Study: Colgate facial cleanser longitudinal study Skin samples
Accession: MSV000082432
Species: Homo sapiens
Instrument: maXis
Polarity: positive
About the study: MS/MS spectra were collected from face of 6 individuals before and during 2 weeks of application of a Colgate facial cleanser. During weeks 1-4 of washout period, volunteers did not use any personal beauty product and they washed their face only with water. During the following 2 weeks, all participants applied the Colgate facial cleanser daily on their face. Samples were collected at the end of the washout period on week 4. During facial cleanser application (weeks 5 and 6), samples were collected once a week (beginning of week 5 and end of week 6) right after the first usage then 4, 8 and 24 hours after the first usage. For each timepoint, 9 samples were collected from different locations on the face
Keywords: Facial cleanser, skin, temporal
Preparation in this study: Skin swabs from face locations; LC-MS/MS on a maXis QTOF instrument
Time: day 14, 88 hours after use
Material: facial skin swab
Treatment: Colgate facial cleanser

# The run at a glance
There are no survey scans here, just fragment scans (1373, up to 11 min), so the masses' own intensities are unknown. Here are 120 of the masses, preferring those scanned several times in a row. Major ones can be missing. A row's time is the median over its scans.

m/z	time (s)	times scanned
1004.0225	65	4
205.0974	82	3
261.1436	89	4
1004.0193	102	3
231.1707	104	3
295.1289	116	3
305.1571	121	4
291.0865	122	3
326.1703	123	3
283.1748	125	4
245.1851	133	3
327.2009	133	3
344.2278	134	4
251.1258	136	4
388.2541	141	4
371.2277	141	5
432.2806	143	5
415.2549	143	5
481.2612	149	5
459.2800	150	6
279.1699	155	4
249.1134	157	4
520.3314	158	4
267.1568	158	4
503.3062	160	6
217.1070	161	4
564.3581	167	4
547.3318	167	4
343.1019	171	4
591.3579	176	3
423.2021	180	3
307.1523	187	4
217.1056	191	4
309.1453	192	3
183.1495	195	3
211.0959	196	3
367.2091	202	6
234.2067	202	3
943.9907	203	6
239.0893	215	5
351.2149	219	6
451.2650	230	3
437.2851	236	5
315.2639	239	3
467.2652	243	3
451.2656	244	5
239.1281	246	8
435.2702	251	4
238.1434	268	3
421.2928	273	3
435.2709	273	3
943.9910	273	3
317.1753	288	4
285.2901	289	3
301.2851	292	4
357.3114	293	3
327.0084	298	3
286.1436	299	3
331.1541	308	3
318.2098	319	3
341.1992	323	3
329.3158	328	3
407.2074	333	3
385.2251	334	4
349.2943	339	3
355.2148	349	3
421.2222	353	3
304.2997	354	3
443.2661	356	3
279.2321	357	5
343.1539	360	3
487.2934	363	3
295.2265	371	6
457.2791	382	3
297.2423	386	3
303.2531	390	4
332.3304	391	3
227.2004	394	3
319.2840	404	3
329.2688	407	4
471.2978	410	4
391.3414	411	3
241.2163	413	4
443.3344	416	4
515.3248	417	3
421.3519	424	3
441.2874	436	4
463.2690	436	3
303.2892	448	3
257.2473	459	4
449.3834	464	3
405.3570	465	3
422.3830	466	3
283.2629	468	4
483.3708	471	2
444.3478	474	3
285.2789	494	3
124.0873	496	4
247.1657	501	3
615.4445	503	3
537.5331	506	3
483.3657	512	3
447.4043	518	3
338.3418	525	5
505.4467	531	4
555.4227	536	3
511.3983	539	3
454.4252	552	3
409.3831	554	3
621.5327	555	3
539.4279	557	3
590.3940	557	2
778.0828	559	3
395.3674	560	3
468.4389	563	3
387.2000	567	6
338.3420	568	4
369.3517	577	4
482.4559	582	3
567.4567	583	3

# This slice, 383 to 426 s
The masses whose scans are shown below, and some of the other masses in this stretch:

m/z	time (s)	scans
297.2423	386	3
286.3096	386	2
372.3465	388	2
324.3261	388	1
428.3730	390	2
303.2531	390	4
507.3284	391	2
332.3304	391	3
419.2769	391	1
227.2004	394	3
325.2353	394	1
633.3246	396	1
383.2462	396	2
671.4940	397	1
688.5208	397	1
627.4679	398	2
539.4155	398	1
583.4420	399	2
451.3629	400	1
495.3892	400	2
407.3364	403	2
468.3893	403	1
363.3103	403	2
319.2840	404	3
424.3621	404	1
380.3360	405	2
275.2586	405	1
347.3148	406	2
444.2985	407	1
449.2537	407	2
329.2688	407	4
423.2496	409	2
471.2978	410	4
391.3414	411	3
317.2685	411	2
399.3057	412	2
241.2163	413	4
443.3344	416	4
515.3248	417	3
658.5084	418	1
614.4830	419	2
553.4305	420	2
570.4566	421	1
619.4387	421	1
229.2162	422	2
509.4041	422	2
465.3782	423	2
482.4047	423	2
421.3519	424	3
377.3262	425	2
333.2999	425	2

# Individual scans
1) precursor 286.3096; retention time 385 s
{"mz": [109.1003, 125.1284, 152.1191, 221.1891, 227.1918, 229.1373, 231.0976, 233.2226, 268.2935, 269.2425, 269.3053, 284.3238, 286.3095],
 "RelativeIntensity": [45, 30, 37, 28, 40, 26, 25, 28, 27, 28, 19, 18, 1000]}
Ion formula probably C18H40NO+.

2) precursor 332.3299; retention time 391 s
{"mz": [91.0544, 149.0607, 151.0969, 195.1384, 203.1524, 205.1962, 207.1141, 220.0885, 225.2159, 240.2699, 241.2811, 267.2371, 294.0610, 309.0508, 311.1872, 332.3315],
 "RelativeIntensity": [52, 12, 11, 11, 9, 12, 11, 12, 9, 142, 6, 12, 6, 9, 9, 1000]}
[M]+ of C23H42N: Benzyl-dimethyl-tetradecylammonium, CCCCCCCCCCCCCC[N+](C)(C)Cc1ccccc1, or an isomer much like it.
Chance of each structure: Benzyl-dimethyl-tetradecylammonium, CCCCCCCCCCCCCC[N+](C)(C)Cc1ccccc1 as [M]+ 0.43; N-benzyl-14-methylpentadecan-1-amine, CC(C)CCCCCCCCCCCCCNCc1ccccc1 as [M+H]+ 0.05; Piptamine(antibiotic), CCCCCCCCCCCCCCCN(C)Cc1ccccc1 as [M+H]+ 0.03; other 0.49
Peak assignments: 91.0544 C7H7+; 205.1962 C15H25+; 240.2699 C16H34N+ (C7H8 lost); 332.3315 C23H42N+ precursor

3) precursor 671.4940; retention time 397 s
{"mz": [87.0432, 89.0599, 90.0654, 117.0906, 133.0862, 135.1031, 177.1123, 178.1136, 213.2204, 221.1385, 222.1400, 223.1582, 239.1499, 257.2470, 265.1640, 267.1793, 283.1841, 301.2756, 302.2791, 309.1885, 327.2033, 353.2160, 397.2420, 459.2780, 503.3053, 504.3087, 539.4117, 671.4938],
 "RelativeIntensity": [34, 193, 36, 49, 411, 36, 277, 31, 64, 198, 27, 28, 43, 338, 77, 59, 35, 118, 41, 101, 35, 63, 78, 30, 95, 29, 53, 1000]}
Likely formula C34H70O12 ([M+H]+, ion C34H71O12+). Likely class: Organooxygen compounds.
Chance of each structure for C34H70O12 [M+H]+: CCCCCCCCCCCCOCCOCCOCCOCCOCCOCCOCCOCCOCCOCCOCCO 0.45; other 0.55
Peak assignments: 87.0432 C4H7O2+; 89.0599 C4H9O2+; 117.0906 C6H13O2+; 133.0862 C6H13O3+; 177.1123 C8H17O4+; 213.2204 C14H29O+; 221.1385 C10H21O5+; 239.1499 C10H23O6+; 257.2470 C16H33O2+; 265.1640 C12H25O6+; 267.1793 C12H27O6+; 301.2756 C18H37O3+; 309.1885 C14H29O7+; 327.2033 C14H31O8+; 353.2160 C16H33O8+; 397.2420 C18H37O9+; 459.2780 C20H43O11+; 503.3053 C22H47O12+; 539.4117 C28H59O9+; 671.4938 C34H71O12+ precursor

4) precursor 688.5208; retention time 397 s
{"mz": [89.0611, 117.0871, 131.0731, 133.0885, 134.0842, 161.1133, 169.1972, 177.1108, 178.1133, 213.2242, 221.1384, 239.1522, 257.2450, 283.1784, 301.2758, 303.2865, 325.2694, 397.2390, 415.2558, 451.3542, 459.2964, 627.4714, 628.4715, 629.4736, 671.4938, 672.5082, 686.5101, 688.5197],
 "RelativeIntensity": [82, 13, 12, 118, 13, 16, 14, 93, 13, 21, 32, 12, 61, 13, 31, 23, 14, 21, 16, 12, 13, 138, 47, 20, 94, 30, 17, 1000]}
Comes out with scan 3, and the two masses fit one molecule, C34H70O12, as [M+H]+ there and [M+NH4]+ here. So this ion is probably C34H74NO12+.
Peak assignments: 177.1108 C8H17O4+; 221.1384 C10H21O5+; 257.2450 C16H33O2+; 303.2865 C18H39O3+; 415.2558 C18H39O10+; 627.4714 C32H67O11+ (C2H7NO lost); 671.4938 C34H71O12+ (NH3 lost); 688.5197 C34H74NO12+ precursor

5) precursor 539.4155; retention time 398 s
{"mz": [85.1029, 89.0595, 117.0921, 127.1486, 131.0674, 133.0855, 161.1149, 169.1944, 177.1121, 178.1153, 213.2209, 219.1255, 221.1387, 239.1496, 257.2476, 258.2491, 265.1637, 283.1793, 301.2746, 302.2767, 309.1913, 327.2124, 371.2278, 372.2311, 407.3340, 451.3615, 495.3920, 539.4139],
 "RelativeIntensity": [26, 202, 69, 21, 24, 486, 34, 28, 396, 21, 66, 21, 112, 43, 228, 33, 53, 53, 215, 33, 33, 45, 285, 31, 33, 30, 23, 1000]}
Likely formula C28H58O9 ([M+H]+, ion C28H59O9+).
Chance of each structure for C28H58O9 [M+H]+: Octaethylene glycol monododecyl ether, CCCCCCCCCCCCOCCOCCOCCOCCOCCOCCOCCOCCO 0.50; other 0.50
Peak assignments: 89.0595 C4H9O2+; 117.0921 C6H13O2+; 127.1486 C9H19+; 133.0855 C6H13O3+; 169.1944 C12H25+; 177.1121 C8H17O4+; 213.2209 C14H29O+; 221.1387 C10H21O5+; 239.1496 C10H23O6+; 257.2476 C16H33O2+; 265.1637 C12H25O6+; 301.2746 C18H37O3+; 309.1913 C14H29O7+; 371.2278 C16H35O9+; 407.3340 C22H47O6+; 451.3615 C24H51O7+ (C4H8O2 lost); 495.3920 C26H55O8+ (C2H4O lost); 539.4139 C28H59O9+ precursor

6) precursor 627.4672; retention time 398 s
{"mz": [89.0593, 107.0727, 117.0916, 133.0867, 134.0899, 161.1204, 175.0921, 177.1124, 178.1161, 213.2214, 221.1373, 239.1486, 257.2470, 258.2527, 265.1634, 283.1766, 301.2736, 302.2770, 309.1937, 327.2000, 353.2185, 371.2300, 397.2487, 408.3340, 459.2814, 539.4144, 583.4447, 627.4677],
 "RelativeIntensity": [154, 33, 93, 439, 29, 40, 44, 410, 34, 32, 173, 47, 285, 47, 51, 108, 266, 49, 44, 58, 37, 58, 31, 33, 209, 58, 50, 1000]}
Likely formula C32H66O11 ([M+H]+, ion C32H67O11+).
Chance of each structure for C32H66O11 [M+H]+: CCCCCCCCCCCCOCCOCCOCCOCCOCCOCCOCCOCCOCCOCCO 0.46; other 0.54
Peak assignments: 89.0593 C4H9O2+; 117.0916 C6H13O2+; 133.0867 C6H13O3+; 177.1124 C8H17O4+; 213.2214 C14H29O+; 221.1373 C10H21O5+; 239.1486 C10H23O6+; 257.2470 C16H33O2+; 265.1634 C12H25O6+; 283.1766 C12H27O7+; 301.2736 C18H37O3+; 327.2000 C14H31O8+; 353.2185 C16H33O8+; 371.2300 C16H35O9+; 459.2814 C20H43O11+; 539.4144 C28H59O9+ (C4H8O2 lost); 583.4447 C30H63O10+ (C2H4O lost); 627.4677 C32H67O11+ precursor

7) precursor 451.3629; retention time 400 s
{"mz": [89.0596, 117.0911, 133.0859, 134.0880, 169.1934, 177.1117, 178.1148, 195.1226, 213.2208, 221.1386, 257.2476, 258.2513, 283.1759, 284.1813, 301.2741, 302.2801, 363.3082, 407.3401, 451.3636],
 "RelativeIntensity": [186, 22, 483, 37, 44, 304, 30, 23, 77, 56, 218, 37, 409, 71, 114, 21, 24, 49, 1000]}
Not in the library, but it fragments like Laureth-5 (CCCCCCCCCCCCOCCOCCOCCOCCOCCO) offset by +44.0262 = +C2H4O. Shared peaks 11, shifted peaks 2. Ion C24H51O7+, neutral C24H50O7. The link is tentative.
Peak assignments: 117.0911 C6H13O2+; 169.1934 C12H25+; 195.1226 C8H19O5+; 213.2208 C14H29O+; 283.1759 C12H27O7+; 451.3636 C24H51O7+ precursor

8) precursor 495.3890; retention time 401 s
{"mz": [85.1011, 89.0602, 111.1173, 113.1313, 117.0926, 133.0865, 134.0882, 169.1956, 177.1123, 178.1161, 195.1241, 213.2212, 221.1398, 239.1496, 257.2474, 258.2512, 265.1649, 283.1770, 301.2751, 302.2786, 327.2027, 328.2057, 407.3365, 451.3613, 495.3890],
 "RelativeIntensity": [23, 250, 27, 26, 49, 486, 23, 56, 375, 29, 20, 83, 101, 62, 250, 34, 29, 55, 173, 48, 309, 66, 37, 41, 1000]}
Likely formula C26H54O8 ([M+H]+, ion C26H55O8+).
Chance of each structure for C26H54O8 [M+H]+: Dodecylheptaglycol, CCCCCCCCCCCCOCCOCCOCCOCCOCCOCCOCCO 0.48; other 0.52
Peak assignments: 85.1011 C6H13+; 89.0602 C4H9O2+; 111.1173 C8H15+; 113.1313 C8H17+; 133.0865 C6H13O3+; 169.1956 C12H25+; 177.1123 C8H17O4+; 213.2212 C14H29O+; 221.1398 C10H21O5+; 239.1496 C10H23O6+; 257.2474 C16H33O2+; 265.1649 C12H25O6+; 283.1770 C12H27O7+; 301.2751 C18H37O3+; 327.2027 C14H31O8+; 407.3365 C22H47O6+ (C4H8O2 lost); 451.3613 C24H51O7+ (C2H4O lost); 495.3890 C26H55O8+ precursor

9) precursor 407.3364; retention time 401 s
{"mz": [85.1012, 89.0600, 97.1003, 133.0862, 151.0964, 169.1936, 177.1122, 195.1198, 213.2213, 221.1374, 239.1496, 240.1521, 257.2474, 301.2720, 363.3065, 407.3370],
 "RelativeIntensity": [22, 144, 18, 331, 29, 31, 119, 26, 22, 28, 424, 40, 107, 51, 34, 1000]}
Formula C22H46O6, ion [M+H]+. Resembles Laureth-5 (CCCCCCCCCCCCOCCOCCOCCOCCOCCO) but not peak for peak; possibly an isomer. Chain, branch and double-bond positions are not determined.
Peak assignments: 85.1012 C6H13+; 97.1003 C7H13+; 151.0964 C6H15O4+; 169.1936 C12H25+; 239.1496 C10H23O6+; 407.3370 C22H47O6+ precursor

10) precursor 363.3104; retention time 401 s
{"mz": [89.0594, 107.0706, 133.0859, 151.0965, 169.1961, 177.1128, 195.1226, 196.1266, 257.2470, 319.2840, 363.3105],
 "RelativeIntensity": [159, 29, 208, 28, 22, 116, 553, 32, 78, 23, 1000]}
C20H42O5, seen as [M+H]+. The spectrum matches 3,6,9,12-Tetraoxatetracosan-1-ol, CCCCCCCCCCCCOCCOCCOCCOCCO (MSI level 2). The spectrum does not place double bonds or branches.
Peak assignments: 151.0965 C6H15O4+; 169.1961 C12H25+; 195.1226 C8H19O5+; 257.2470 C16H33O2+; 363.3105 C20H43O5+ precursor

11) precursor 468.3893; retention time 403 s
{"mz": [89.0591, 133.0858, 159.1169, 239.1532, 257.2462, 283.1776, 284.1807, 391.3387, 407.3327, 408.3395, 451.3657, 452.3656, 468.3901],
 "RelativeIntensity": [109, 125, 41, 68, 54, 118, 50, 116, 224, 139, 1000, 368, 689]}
Tentatively Hexaethylene glycol monododecyl ether, CCCCCCCCCCCCOCCOCCOCCOCCOCCOCCO or a related isomer (C24H50O7, [M+NH4]+).
Peak assignments: 159.1169 C12H15+; 257.2462 C16H33O2+; 391.3387 C22H47O5+ (C2H7NO2 lost); 407.3327 C22H47O6+ (C2H7NO lost); 451.3657 C24H51O7+ (NH3 lost); 468.3901 C24H54NO7+ precursor

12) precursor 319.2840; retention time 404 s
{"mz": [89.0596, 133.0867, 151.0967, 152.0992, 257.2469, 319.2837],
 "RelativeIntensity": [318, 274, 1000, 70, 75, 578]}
Composition C18H39O4+; not identified further. Likely class: Organooxygen compounds.
Peak assignments: 151.0967 C6H15O4+; 257.2469 C16H33O2+ (C2H6O2 lost); 319.2837 C18H39O4+ precursor

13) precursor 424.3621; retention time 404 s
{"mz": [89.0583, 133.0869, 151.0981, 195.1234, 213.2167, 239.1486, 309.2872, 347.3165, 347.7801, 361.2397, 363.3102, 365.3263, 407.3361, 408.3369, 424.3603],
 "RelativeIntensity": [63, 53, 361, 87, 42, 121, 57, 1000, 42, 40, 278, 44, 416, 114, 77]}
Comes out with scan 9, and together they fit one molecule, C22H46O6, as [M+H]+ there and [M+NH4]+ here. That would make the ion C22H50NO6+.
Peak assignments: 195.1234 C8H19O5+; 239.1486 C10H23O6+; 347.3165 C20H43O4+ (C2H7NO2 lost); 363.3102 C20H43O5+ (C2H7NO lost); 407.3361 C22H47O6+ (NH3 lost); 424.3603 C22H50NO6+ precursor

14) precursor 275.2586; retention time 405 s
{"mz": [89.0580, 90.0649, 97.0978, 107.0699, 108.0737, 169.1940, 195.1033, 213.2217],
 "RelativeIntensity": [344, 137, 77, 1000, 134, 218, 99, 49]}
Tentatively 2-(2-dodecoxyethoxy)ethanol, CCCCCCCCCCCCOCCOCCO or a related isomer (C16H34O3, [M+H]+). This scan alone may not settle the call.
Peak assignments: 107.0699 C4H11O3+; 169.1940 C12H25+; 213.2217 C14H29O+ (C2H6O2 lost)

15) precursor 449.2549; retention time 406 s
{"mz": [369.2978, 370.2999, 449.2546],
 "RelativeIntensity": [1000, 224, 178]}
Likely 2-[2-(2-tetradecoxyethoxy)ethoxy]ethyl hydrogen sulfate, CCCCCCCCCCCCCCOCCOCCOCCOS(=O)(=O)O or a close isomer (C20H42O7S, [M+Na]+).
Peak assignments: 369.2978 C20H42NaO4+ (SO3 lost); 449.2546 C20H42NaO7S+ precursor

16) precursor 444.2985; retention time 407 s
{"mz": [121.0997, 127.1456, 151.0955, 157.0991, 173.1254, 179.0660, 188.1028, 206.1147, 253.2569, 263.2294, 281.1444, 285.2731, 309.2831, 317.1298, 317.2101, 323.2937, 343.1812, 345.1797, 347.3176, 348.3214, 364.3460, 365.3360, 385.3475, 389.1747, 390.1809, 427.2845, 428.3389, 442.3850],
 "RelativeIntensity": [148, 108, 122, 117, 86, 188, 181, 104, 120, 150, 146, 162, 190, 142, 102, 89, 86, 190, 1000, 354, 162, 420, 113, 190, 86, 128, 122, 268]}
Appears at about the same time as scan 15, and the two masses fit one molecule, C20H42O7S, as [M+Na]+ there and [M+NH4]+ here. So this ion is probably C20H46NO7S+.

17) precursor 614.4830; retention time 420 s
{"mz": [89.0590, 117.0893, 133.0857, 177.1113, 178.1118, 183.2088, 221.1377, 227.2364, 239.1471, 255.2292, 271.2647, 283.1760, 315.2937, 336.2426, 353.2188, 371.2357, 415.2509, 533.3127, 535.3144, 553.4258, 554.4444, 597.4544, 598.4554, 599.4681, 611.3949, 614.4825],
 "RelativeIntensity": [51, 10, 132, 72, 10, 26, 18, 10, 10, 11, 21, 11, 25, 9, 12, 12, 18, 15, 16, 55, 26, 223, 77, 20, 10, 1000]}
Composition C31H68NO10+; not identified further.
Peak assignments: 89.0590 C4H9O2+; 133.0857 C6H13O3+; 177.1113 C8H17O4+; 221.1377 C10H21O5+; 227.2364 C15H31O+; 239.1471 C10H23O6+; 271.2647 C17H35O2+; 283.1760 C12H27O7+; 415.2509 C18H39O10+; 553.4258 C29H61O9+ (C2H7NO lost); 597.4544 C31H65O10+ (NH3 lost); 614.4825 C31H68NO10+ precursor

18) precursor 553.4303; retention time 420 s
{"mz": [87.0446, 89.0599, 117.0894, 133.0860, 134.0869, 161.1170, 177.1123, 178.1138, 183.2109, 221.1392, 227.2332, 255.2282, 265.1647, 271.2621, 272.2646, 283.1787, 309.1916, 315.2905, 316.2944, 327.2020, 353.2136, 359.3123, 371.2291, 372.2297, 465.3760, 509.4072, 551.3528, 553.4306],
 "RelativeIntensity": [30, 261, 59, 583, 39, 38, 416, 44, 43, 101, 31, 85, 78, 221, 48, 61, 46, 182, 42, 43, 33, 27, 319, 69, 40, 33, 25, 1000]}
Likely formula C29H60O9 ([M+H]+, ion C29H61O9+). Likely class: Organooxygen compounds.
Chance of each structure for C29H60O9 [M+H]+: CCCCCCCCCCCCCOCCOCCOCCOCCOCCOCCOCCOCCO 0.36; CC(C)CCCCCCCCCCOCCOCCOCCOCCOCCOCCOCCOCCO 0.05; other 0.59
Peak assignments: 87.0446 C4H7O2+; 89.0599 C4H9O2+; 133.0860 C6H13O3+; 161.1170 C8H17O3+; 177.1123 C8H17O4+; 183.2109 C13H27+; 221.1392 C10H21O5+; 265.1647 C12H25O6+; 271.2621 C17H35O2+; 309.1916 C14H29O7+; 315.2905 C19H39O3+; 327.2020 C14H31O8+; 353.2136 C16H33O8+; 359.3123 C21H43O4+; 371.2291 C16H35O9+; 465.3760 C25H53O7+ (C4H8O2 lost); 509.4072 C27H57O8+ (C2H4O lost); 553.4306 C29H61O9+ precursor

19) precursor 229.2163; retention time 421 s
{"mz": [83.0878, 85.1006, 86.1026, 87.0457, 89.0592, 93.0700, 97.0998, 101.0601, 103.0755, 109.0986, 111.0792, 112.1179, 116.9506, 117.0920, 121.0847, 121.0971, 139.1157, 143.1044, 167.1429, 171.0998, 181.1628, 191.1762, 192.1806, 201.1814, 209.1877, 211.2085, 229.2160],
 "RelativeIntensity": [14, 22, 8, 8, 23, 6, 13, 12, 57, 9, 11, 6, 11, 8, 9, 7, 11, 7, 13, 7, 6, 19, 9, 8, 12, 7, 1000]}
Likely formula C14H28O2 ([M+H]+, ion C14H29O2+). Likely class: Fatty Acyls.
Chance of each structure for C14H28O2 [M+H]+: Ethyl dodecanoate, CCCCCCCCCCCC(=O)OCC 0.32; Methyl tridecanoate, CCCCCCCCCCCCC(=O)OC 0.08; other 0.60
Peak assignments: 85.1006 C6H13+; 93.0700 C7H9+; 97.0998 C7H13+; 101.0601 C5H9O2+; 103.0755 C5H11O2+; 111.0792 C7H11O+; 117.0920 C6H13O2+; 167.1429 C11H19O+; 229.2160 C14H29O2+ precursor

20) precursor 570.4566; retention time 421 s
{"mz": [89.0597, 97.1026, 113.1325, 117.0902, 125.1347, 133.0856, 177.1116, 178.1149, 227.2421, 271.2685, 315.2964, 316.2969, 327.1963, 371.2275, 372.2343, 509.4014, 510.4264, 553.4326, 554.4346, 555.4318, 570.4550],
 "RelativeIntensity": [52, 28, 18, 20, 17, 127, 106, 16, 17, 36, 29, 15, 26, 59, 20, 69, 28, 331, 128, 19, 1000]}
Appears at about the same time as scan 18, and together they fit one molecule, C29H60O9, as [M+H]+ there and [M+NH4]+ here. That would make the ion C29H64NO9+.
Chance of each structure for C29H60O9 [M+NH4]+: CCCCCCCCCCCCCOCCOCCOCCOCCOCCOCCOCCOCCO 0.33; CC(C)CCCCCCCCCCOCCOCCOCCOCCOCCOCCOCCOCCO 0.07; other 0.60
Peak assignments: 89.0597 C4H9O2+; 113.1325 C8H17+; 117.0902 C6H13O2+; 133.0856 C6H13O3+; 177.1116 C8H17O4+; 371.2275 C16H35O9+; 509.4014 C27H57O8+ (C2H7NO lost); 553.4326 C29H61O9+ (NH3 lost); 570.4550 C29H64NO9+ precursor

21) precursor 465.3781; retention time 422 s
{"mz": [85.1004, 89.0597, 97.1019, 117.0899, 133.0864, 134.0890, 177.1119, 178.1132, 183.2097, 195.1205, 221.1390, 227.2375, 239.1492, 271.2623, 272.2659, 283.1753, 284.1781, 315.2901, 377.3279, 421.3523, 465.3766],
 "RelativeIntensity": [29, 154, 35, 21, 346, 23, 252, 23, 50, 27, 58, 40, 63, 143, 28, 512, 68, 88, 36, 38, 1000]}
Likely formula C25H52O7 ([M+H]+, ion C25H53O7+).
Chance of each structure for C25H52O7 [M+H]+: CCCCCCCCCCCCCOCCOCCOCCOCCOCCOCCO 0.34; CC(C)CCCCCCCCCCOCCOCCOCCOCCOCCOCCO 0.13; other 0.53
Peak assignments: 85.1004 C6H13+; 97.1019 C7H13+; 117.0899 C6H13O2+; 183.2097 C13H27+; 227.2375 C15H31O+; 239.1492 C10H23O6+; 271.2623 C17H35O2+; 283.1753 C12H27O7+; 315.2901 C19H39O3+; 377.3279 C21H45O5+ (C4H8O2 lost); 421.3523 C23H49O6+ (C2H4O lost); 465.3766 C25H53O7+ precursor

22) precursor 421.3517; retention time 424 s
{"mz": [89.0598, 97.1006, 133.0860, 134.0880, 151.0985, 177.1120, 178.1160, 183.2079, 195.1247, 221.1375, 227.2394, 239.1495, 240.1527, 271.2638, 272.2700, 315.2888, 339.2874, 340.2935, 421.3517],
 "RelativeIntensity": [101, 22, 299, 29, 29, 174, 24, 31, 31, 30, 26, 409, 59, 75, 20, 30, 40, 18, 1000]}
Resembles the [M+H]+ spectrum of Laureth-5 (CCCCCCCCCCCCOCCOCCOCCOCCOCCO, m/z 407.3367); the precursor differs by +CH2. 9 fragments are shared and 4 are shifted. Likely C23H48O6, observed as [M+H]+. Reads as one more CH2 (methylated form or homolog). The link is tentative.
Peak assignments: 97.1006 C7H13+; 239.1495 C10H23O6+; 421.3517 C23H49O6+ precursor

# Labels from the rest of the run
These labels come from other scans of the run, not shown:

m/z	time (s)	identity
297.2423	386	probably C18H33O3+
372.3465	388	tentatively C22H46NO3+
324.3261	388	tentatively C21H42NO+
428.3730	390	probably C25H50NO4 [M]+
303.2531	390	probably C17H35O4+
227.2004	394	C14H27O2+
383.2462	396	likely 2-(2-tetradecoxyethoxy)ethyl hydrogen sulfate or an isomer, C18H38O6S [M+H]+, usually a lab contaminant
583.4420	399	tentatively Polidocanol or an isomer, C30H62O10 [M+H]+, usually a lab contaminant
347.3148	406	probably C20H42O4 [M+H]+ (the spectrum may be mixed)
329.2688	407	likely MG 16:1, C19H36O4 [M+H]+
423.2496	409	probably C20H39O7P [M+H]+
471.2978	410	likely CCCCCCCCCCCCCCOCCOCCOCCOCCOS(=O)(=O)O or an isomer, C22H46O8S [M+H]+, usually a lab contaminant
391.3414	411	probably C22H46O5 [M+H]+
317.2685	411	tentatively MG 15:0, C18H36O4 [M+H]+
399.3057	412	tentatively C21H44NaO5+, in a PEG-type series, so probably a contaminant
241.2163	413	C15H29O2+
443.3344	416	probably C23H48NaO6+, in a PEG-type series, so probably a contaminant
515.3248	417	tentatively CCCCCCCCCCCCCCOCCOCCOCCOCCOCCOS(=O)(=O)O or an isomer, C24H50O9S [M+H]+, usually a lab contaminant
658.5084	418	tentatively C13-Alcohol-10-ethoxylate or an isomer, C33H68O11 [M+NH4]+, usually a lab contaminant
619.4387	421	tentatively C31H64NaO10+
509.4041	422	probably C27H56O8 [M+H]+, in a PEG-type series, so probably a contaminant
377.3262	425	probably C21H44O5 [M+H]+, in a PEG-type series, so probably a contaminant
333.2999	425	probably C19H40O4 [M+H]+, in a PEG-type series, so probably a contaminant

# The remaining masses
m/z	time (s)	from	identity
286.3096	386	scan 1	tentatively C18H40NO+
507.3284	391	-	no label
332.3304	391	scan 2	Benzyl-dimethyl-tetradecylammonium or an isomer, C23H42N [M]+, usually a lab contaminant
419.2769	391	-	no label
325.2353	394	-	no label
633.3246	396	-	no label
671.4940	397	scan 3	probably C34H70O12 [M+H]+, in a PEG-type series, so probably a contaminant
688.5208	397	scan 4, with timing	probably [M+NH4]+ of the molecule that gives 671.4940 (C34H70O12), in a PEG-type series, so probably a contaminant
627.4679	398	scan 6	probably C32H66O11 [M+H]+, in a PEG-type series, so probably a contaminant
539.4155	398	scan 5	probably C28H58O9 [M+H]+, in a PEG-type series, so probably a contaminant
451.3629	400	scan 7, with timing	probably [M+H]+ of the molecule that gives 468.3893 (tentatively Hexaethylene glycol monododecyl ether or an isomer), usually a lab contaminant
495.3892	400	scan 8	probably C26H54O8 [M+H]+, in a PEG-type series, so probably a contaminant
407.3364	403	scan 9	tentatively Laureth-5 or an isomer, C22H46O6 [M+H]+, usually a lab contaminant
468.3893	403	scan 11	tentatively Hexaethylene glycol monododecyl ether or an isomer, C24H50O7 [M+NH4]+, usually a lab contaminant
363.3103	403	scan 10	putatively 3,6,9,12-Tetraoxatetracosan-1-ol or an isomer, C20H42O5 [M+H]+, usually a lab contaminant
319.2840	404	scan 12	C18H39O4+, in a PEG-type series, so probably a contaminant
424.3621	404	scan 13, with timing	probably [M+NH4]+ of the molecule that gives 407.3364 (tentatively Laureth-5 or an isomer), usually a lab contaminant
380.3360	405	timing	probably [M+NH4]+ of the molecule that gives 363.3103 (putatively 3,6,9,12-Tetraoxatetracosan-1-ol or an isomer), usually a lab contaminant
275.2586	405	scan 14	tentatively 2-(2-dodecoxyethoxy)ethanol or an isomer, C16H34O3 [M+H]+, usually a lab contaminant
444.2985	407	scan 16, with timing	probably [M+NH4]+ of the molecule that gives 449.2537 (C20H42O7S), usually a lab contaminant
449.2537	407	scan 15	likely 2-[2-(2-tetradecoxyethoxy)ethoxy]ethyl hydrogen sulfate or an isomer, C20H42O7S [M+Na]+, usually a lab contaminant
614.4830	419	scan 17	C31H68NO10+
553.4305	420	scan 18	probably C29H60O9 [M+H]+, in a PEG-type series, so probably a contaminant
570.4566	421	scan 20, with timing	probably [M+NH4]+ of the molecule that gives 553.4305 (C29H60O9), in a PEG-type series, so probably a contaminant
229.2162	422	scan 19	probably C14H28O2 [M+H]+
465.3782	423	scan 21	probably C25H52O7 [M+H]+, in a PEG-type series, so probably a contaminant
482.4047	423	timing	probably [M+NH4]+ of the molecule that gives 465.3782 (C25H52O7), in a PEG-type series, so probably a contaminant
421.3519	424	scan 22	probably C23H48O6 [M+H]+, in a PEG-type series, so probably a contaminant

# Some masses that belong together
- At 397 s, 2 masses probably come from one molecule, C34H70O12, in a PEG-type series, so probably a contaminant: 671.4940 [M+H]+ and 688.5208 [M+NH4]+.
- At 403 s, 2 masses probably come from one molecule, tentatively Laureth-5 or an isomer (C22H46O6), usually a lab contaminant: 407.3364 [M+H]+ and 424.3621 [M+NH4]+.
- At 403 s, 2 masses probably come from one molecule, tentatively Hexaethylene glycol monododecyl ether or an isomer (C24H50O7), usually a lab contaminant: 468.3893 [M+NH4]+ and 451.3629 [M+H]+.
- At 403 s, 2 masses probably come from one molecule, putatively 3,6,9,12-Tetraoxatetracosan-1-ol or an isomer (C20H42O5), usually a lab contaminant: 363.3103 [M+H]+ and 380.3360 [M+NH4]+.
- At 407 s, 2 masses probably come from one molecule, likely 2-[2-(2-tetradecoxyethoxy)ethoxy]ethyl hydrogen sulfate or an isomer (C20H42O7S), usually a lab contaminant: 449.2537 [M+Na]+ and 444.2985 [M+NH4]+.
- At 420 s, 2 masses probably come from one molecule, C29H60O9, in a PEG-type series, so probably a contaminant: 553.4305 [M+H]+ and 570.4566 [M+NH4]+.
- At 423 s, 2 masses probably come from one molecule, C25H52O7, in a PEG-type series, so probably a contaminant: 465.3782 [M+H]+ and 482.4047 [M+NH4]+.